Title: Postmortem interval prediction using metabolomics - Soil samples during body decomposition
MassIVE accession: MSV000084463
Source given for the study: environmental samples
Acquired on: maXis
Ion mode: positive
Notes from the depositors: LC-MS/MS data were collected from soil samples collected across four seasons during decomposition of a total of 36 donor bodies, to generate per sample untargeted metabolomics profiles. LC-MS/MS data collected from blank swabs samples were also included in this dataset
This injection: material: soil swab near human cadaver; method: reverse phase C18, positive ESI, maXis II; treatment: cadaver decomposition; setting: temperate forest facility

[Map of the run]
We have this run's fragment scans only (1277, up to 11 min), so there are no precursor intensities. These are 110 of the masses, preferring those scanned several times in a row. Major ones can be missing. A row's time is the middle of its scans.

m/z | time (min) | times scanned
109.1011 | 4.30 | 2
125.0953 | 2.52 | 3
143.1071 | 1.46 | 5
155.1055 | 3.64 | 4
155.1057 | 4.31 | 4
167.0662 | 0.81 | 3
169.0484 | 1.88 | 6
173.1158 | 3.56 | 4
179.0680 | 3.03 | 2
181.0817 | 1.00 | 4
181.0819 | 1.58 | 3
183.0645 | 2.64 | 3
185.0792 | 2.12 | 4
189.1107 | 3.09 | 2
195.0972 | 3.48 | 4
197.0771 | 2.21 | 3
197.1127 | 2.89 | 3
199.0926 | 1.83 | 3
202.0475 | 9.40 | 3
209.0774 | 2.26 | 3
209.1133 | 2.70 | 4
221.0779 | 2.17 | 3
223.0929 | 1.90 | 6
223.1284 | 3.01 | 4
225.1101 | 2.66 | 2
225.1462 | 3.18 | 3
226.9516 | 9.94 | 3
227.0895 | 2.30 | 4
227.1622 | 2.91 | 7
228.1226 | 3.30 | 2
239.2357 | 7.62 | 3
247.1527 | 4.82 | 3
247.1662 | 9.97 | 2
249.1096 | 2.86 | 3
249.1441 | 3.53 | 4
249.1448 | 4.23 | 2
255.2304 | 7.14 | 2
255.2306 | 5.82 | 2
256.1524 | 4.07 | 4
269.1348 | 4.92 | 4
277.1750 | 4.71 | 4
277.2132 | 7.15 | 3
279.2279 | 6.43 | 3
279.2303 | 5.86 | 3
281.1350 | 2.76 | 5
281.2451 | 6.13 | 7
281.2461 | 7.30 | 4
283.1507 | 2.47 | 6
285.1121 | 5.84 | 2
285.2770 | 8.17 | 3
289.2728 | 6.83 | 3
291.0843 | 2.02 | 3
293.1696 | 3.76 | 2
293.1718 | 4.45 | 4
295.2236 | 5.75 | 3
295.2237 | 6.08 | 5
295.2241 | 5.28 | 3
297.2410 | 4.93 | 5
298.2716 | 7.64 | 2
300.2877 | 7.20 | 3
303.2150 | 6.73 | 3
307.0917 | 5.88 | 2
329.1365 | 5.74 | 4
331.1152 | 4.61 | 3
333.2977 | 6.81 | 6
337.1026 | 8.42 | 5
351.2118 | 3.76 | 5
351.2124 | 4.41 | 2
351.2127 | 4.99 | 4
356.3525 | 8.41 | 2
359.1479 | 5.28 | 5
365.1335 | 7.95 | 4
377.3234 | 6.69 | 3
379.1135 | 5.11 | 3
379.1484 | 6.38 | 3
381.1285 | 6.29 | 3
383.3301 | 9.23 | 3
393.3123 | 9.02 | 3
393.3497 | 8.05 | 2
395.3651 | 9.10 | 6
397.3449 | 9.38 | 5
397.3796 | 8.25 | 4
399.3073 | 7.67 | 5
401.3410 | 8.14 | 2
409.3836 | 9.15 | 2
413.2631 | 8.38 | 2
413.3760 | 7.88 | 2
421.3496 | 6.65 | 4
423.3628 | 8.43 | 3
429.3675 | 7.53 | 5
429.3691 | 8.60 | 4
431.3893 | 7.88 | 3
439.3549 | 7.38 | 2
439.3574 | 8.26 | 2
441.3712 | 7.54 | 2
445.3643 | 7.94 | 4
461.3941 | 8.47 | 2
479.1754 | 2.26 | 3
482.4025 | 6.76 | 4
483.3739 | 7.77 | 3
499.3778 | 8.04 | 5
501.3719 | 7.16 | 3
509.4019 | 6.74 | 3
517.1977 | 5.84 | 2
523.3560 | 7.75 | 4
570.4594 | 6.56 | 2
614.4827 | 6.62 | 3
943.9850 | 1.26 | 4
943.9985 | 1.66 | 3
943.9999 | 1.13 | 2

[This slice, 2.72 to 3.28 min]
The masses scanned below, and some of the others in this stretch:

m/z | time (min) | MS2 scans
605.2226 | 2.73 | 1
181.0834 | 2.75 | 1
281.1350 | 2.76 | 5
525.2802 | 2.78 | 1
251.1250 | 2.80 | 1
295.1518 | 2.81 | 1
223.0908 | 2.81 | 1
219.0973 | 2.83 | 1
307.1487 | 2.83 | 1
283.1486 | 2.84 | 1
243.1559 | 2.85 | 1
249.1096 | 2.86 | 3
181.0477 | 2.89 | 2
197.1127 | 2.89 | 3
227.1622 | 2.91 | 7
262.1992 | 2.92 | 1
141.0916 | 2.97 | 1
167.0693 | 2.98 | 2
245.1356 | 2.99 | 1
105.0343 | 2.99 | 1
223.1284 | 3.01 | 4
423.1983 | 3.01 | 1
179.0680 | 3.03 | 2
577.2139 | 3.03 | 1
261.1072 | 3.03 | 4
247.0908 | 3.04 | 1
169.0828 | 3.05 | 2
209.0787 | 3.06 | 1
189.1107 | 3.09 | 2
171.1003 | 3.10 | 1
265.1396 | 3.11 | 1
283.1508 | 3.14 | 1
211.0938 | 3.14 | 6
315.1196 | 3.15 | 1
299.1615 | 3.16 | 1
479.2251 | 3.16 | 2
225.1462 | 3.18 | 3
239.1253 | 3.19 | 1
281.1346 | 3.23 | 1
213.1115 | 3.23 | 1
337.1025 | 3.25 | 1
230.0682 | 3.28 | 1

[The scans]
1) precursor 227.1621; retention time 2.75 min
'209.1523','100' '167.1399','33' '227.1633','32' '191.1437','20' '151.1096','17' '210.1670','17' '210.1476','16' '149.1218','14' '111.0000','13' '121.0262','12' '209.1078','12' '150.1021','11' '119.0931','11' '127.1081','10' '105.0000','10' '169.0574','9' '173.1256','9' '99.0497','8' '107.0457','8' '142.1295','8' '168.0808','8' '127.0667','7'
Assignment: Best ion formula, uncertain: C13H23O3+. This scan alone may not settle the call.

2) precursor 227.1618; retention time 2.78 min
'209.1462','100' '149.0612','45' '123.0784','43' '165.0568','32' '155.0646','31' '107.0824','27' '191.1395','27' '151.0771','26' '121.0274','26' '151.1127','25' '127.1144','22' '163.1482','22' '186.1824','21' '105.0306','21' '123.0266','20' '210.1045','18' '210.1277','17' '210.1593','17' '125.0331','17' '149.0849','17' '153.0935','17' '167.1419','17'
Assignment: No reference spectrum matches. Formula: undetermined. Precursor loses 2 H2O to 191.1395, C2H4O2 to 167.1419, CH2O2 + H2O to 163.1482.

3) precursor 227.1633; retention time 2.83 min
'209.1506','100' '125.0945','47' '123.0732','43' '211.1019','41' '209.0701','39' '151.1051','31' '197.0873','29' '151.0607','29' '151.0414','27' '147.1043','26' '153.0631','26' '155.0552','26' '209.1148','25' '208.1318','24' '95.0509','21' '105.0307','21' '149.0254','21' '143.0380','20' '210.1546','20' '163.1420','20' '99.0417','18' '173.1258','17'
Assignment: Best ion formula, uncertain: C13H23O3+. This scan alone may not settle the call. Much of the strong signal is not assigned to this ion.

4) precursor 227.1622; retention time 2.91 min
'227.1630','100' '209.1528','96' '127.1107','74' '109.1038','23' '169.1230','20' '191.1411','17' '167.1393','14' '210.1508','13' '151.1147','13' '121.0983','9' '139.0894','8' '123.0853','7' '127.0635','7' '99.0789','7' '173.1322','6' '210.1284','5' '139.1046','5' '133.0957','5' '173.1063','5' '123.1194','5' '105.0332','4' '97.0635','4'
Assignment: Best ion formula, uncertain: C13H23O3+.
Peaks:
m/z 227.1630 C13H23O3+ precursor
m/z 209.1528 C13H21O2+ loss of H2O
m/z 191.1411 C13H19O+ loss of 2 H2O
m/z 173.1322 C13H17+ loss of 3 H2O
m/z 169.1230 C10H17O2+ loss of C3H6O
m/z 127.1107 C8H15O+
m/z 105.0332 C7H5O+
m/z 99.0789 C6H11O+
m/z 97.0635 C6H9O+

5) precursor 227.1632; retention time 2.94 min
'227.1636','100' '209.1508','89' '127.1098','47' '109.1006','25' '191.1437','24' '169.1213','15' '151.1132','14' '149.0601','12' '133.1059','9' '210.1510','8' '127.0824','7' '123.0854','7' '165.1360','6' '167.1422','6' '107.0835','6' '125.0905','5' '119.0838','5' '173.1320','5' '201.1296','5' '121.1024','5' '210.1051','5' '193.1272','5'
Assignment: Ion C13H23O3+, likely [M+H]+ of C13H22O3; structure open.

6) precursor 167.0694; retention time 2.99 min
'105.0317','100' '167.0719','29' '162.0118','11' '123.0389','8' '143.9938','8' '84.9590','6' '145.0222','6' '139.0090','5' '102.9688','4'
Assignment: Tentatively 2-Hydroxyethyl benzoate, O=C(OCCO)c1ccccc1 (C9H10O3, [M+H]+). This scan alone may not settle the call.
Possible structures for C9H10O3 [M+H]+ (probability):
2-Hydroxyethyl benzoate, O=C(OCCO)c1ccccc1 (0.66)
none of these (0.34)
Peaks:
m/z 167.0719 C9H11O3+ precursor
m/z 105.0317 C7H5O+ loss of C2H6O2

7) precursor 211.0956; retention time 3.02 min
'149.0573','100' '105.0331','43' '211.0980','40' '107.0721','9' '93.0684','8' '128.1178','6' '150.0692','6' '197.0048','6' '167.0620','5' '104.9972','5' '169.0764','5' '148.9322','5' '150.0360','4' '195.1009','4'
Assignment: Ion formula C11H15O4+; adduct and structure open. This scan alone may not settle the call. Much of the strong signal is not assigned to this ion.

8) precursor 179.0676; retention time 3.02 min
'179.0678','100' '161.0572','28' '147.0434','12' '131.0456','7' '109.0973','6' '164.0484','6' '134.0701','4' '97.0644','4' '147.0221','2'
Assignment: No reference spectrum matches. Ranked ion formulas (unconfirmed): C8H12NaO3+ 0.10. Precursor loses H2O to 161.0572, CH4O to 147.0434.

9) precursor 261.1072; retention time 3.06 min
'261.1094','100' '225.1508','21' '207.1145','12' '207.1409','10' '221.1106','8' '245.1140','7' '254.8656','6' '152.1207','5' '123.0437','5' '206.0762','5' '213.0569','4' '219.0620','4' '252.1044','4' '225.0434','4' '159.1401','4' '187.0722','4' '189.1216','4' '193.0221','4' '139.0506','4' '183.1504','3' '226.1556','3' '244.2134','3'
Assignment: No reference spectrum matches. Formula: undetermined. Precursor loses C3H6 to 219.0620.

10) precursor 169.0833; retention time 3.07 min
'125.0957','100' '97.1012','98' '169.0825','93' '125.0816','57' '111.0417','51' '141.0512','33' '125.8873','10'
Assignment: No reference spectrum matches. Formula: undetermined. Precursor loses C2H4 to 141.0512. Low-mass fragments fit 97.1012 C7H13+.

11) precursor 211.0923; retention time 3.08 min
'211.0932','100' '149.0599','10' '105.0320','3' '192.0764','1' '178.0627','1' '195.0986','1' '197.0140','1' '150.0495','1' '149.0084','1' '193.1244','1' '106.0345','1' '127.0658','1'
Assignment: Best ion formula, uncertain: C9H16NaO4+. Another ion of the same compound would help confirm this.

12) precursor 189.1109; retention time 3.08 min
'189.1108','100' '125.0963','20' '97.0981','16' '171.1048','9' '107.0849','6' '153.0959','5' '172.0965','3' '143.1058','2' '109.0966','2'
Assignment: Ion formula C9H17O4+; adduct and structure open. This scan alone may not settle the call.

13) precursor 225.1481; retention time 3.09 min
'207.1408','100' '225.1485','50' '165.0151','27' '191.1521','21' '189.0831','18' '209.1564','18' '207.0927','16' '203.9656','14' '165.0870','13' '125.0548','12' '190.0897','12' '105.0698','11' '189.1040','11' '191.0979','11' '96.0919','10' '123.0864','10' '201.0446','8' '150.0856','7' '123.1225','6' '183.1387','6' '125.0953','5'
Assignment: Ion formula C13H21O3+; adduct and structure open. This scan alone may not settle the call.

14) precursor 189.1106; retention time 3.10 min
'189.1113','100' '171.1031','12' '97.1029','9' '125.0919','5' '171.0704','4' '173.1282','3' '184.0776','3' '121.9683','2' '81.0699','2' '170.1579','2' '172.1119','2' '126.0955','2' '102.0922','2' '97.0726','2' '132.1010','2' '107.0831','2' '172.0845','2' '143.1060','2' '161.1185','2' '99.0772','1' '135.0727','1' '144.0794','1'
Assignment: Ion C9H17O4+, likely [M+H]+ of C9H16O4; structure open.

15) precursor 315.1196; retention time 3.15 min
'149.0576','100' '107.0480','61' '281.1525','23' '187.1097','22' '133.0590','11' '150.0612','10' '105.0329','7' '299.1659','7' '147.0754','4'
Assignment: Best ion formula, uncertain: C18H19O5+. This scan alone may not settle the call. Much of the strong signal is not assigned to this ion.

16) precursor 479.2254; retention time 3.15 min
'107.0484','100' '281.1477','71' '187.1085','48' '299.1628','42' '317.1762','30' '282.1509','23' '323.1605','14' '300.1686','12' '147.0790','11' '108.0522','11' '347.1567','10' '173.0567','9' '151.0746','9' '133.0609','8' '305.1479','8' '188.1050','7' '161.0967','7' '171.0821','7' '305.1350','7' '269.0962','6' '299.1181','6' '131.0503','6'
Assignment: [M+H]+ of C25H34O9; a weak lead is OCC1OC(OC(CCc2ccc(O)cc2)CC(O)CCc2ccc(O)cc2)C(O)C(O)C1O or something close to it.
Possible structures for C25H34O9 [M+H]+ (probability):
OCC1OC(OC(CCc2ccc(O)cc2)CC(O)CCc2ccc(O)cc2)C(O)C(O)C1O (0.32)
OCC1OC(OC(CCc2ccc(O)cc2)C(O)CCCc2ccc(O)cc2)C(O)C(O)C1O (0.04)
none of these (0.64)
Peaks:
m/z 317.1762 C19H25O4+
m/z 305.1350 C17H21O5+
m/z 299.1628 C19H23O3+
m/z 171.0821 C12H11O+
m/z 161.0967 C11H13O+
m/z 151.0746 C9H11O2+
m/z 147.0790 C10H11O+
m/z 131.0503 C9H7O+
m/z 107.0484 C7H7O+

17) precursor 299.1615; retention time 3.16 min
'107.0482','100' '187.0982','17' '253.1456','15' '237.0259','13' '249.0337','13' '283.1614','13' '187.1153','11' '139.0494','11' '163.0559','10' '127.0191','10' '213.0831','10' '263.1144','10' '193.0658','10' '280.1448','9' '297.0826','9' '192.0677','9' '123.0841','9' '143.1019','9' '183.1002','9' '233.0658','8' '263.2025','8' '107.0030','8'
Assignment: Best ion formula, uncertain: C19H23O3+. This scan alone may not settle the call.
Possible structures for C19H22O3 [M+H]+ (probability):
1,7-bis(4-hydroxyphenyl)-(6E)-6-hepten-3-ol, Oc1ccc(C=CCCC(O)CCc2ccc(O)cc2)cc1 (0.12)
Oc1ccc(CCC2CCCC(c3ccc(O)cc3)O2)cc1 (0.08)
none of these (0.80)
Peaks:
m/z 183.1002 C10H15O3+
m/z 163.0559 C13H7+
m/z 107.0482 C7H7O+

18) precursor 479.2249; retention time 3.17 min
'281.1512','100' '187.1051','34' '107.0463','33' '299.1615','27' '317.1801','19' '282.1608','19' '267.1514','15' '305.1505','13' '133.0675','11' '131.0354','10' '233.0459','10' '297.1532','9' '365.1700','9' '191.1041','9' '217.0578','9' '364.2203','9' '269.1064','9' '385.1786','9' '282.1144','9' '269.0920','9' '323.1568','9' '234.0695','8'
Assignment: [M+H]+ of C25H34O9; a weak lead is OCC1OC(OC(CCc2ccc(O)cc2)CC(O)CCc2ccc(O)cc2)C(O)C(O)C1O or something close to it. This scan alone may not settle the call.
Possible structures for C25H34O9 [M+H]+ (probability):
OCC1OC(OC(CCc2ccc(O)cc2)CC(O)CCc2ccc(O)cc2)C(O)C(O)C1O (0.29)
OCC1OC(OC(CCc2ccc(O)cc2)C(O)CCCc2ccc(O)cc2)C(O)C(O)C1O (0.04)
none of these (0.67)
Peaks:
m/z 299.1615 C19H23O3+
m/z 297.1532 C12H25O8+
m/z 281.1512 C19H21O2+
m/z 233.0459 C12H9O5+
m/z 217.0578 C5H13O9+
m/z 131.0354 C5H7O4+

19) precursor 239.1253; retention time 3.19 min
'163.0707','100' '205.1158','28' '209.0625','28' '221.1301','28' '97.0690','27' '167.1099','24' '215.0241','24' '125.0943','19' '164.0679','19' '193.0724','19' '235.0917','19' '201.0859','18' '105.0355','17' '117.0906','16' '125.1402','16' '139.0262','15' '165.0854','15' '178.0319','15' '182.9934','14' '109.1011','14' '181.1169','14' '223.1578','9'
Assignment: Ion formula C13H19O4+; adduct and structure open. This scan alone may not settle the call. Much of the strong signal is not assigned to this ion.

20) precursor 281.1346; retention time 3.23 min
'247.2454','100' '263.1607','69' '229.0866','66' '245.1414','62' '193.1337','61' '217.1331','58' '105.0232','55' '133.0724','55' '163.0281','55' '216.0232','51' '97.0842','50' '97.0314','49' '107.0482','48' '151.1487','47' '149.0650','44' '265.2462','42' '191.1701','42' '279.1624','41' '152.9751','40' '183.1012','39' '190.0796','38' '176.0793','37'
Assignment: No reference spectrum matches. Formula: undetermined. Low-mass fragments fit 151.1487 C11H19+.

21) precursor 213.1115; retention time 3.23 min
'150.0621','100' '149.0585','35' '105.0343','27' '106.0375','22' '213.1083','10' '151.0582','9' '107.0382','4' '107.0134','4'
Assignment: Best ion formula, uncertain: C11H17O4+. Another ion of the same compound would help confirm this. Much of the strong signal is not assigned to this ion.

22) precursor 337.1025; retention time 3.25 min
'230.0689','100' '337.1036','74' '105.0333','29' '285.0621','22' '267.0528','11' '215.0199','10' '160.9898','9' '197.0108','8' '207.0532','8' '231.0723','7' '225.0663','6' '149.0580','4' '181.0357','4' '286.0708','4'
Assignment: [M+Na]+ of C18H18O5, probably Diethylene glycol dibenzoate, O=C(OCCOCCOC(=O)c1ccccc1)c1ccccc1.
Possible structures for C18H18O5 [M+Na]+ (probability):
Diethylene glycol dibenzoate, O=C(OCCOCCOC(=O)c1ccccc1)c1ccccc1 (0.84)
none of these (0.16)
Peaks:
m/z 337.1036 C18H18NaO5+ precursor
m/z 105.0333 C7H5O+ benzoyl

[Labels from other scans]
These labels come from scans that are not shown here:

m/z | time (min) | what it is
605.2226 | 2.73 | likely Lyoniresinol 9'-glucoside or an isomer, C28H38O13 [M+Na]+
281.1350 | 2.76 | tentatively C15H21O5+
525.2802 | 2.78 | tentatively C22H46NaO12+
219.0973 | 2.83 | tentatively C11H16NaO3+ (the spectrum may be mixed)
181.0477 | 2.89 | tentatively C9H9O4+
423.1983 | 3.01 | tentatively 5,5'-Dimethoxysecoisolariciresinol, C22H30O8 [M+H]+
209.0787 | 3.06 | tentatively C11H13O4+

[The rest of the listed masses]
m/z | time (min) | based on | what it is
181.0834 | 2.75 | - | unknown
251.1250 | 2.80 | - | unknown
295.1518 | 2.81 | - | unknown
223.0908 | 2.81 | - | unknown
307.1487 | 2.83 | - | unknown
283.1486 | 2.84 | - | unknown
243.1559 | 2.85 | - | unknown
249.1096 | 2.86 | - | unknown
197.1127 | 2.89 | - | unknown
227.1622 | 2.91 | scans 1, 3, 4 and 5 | probably C13H22O3 [M+H]+
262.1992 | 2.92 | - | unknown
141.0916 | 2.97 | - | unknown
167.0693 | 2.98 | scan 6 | tentatively 2-Hydroxyethyl benzoate, C9H10O3 [M+H]+, usually a lab contaminant
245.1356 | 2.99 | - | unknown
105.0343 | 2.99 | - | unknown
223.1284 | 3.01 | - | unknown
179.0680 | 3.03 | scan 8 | unknown
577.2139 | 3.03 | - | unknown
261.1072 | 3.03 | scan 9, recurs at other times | unknown (perhaps background, or a peak's tail)
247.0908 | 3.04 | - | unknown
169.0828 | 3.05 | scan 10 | unknown
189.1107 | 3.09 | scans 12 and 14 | probably C9H16O4 [M+H]+
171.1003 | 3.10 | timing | probably [M+H-H2O]+ of the molecule that gives 189.1107 (C9H16O4)
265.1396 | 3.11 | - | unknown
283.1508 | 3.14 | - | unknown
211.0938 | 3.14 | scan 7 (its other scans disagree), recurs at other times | probably C11H15O4+ (the spectrum may be mixed) (perhaps background, or a peak's tail)
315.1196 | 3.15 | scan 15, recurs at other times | tentatively C18H19O5+ (the spectrum may be mixed) (perhaps background, or a peak's tail)
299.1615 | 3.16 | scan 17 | tentatively C19H23O3+
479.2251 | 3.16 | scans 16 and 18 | tentatively OCC1OC(OC(CCc2ccc(O)cc2)CC(O)CCc2ccc(O)cc2)C(O)C(O)C1O or an isomer, C25H34O9 [M+H]+
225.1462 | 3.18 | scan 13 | probably C13H21O3+
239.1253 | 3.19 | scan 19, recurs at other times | probably C13H19O4+ (the spectrum may be mixed) (perhaps background, or a peak's tail)
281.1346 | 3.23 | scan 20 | unknown
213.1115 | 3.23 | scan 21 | tentatively C11H17O4+ (the spectrum may be mixed)
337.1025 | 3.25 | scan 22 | likely Diethylene glycol dibenzoate, C18H18O5 [M+Na]+, usually a lab contaminant
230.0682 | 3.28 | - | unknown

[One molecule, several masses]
- At 3.09 min, 2 masses probably come from one molecule, C9H16O4: 189.1107 [M+H]+ and 171.1003 [M+H-H2O]+.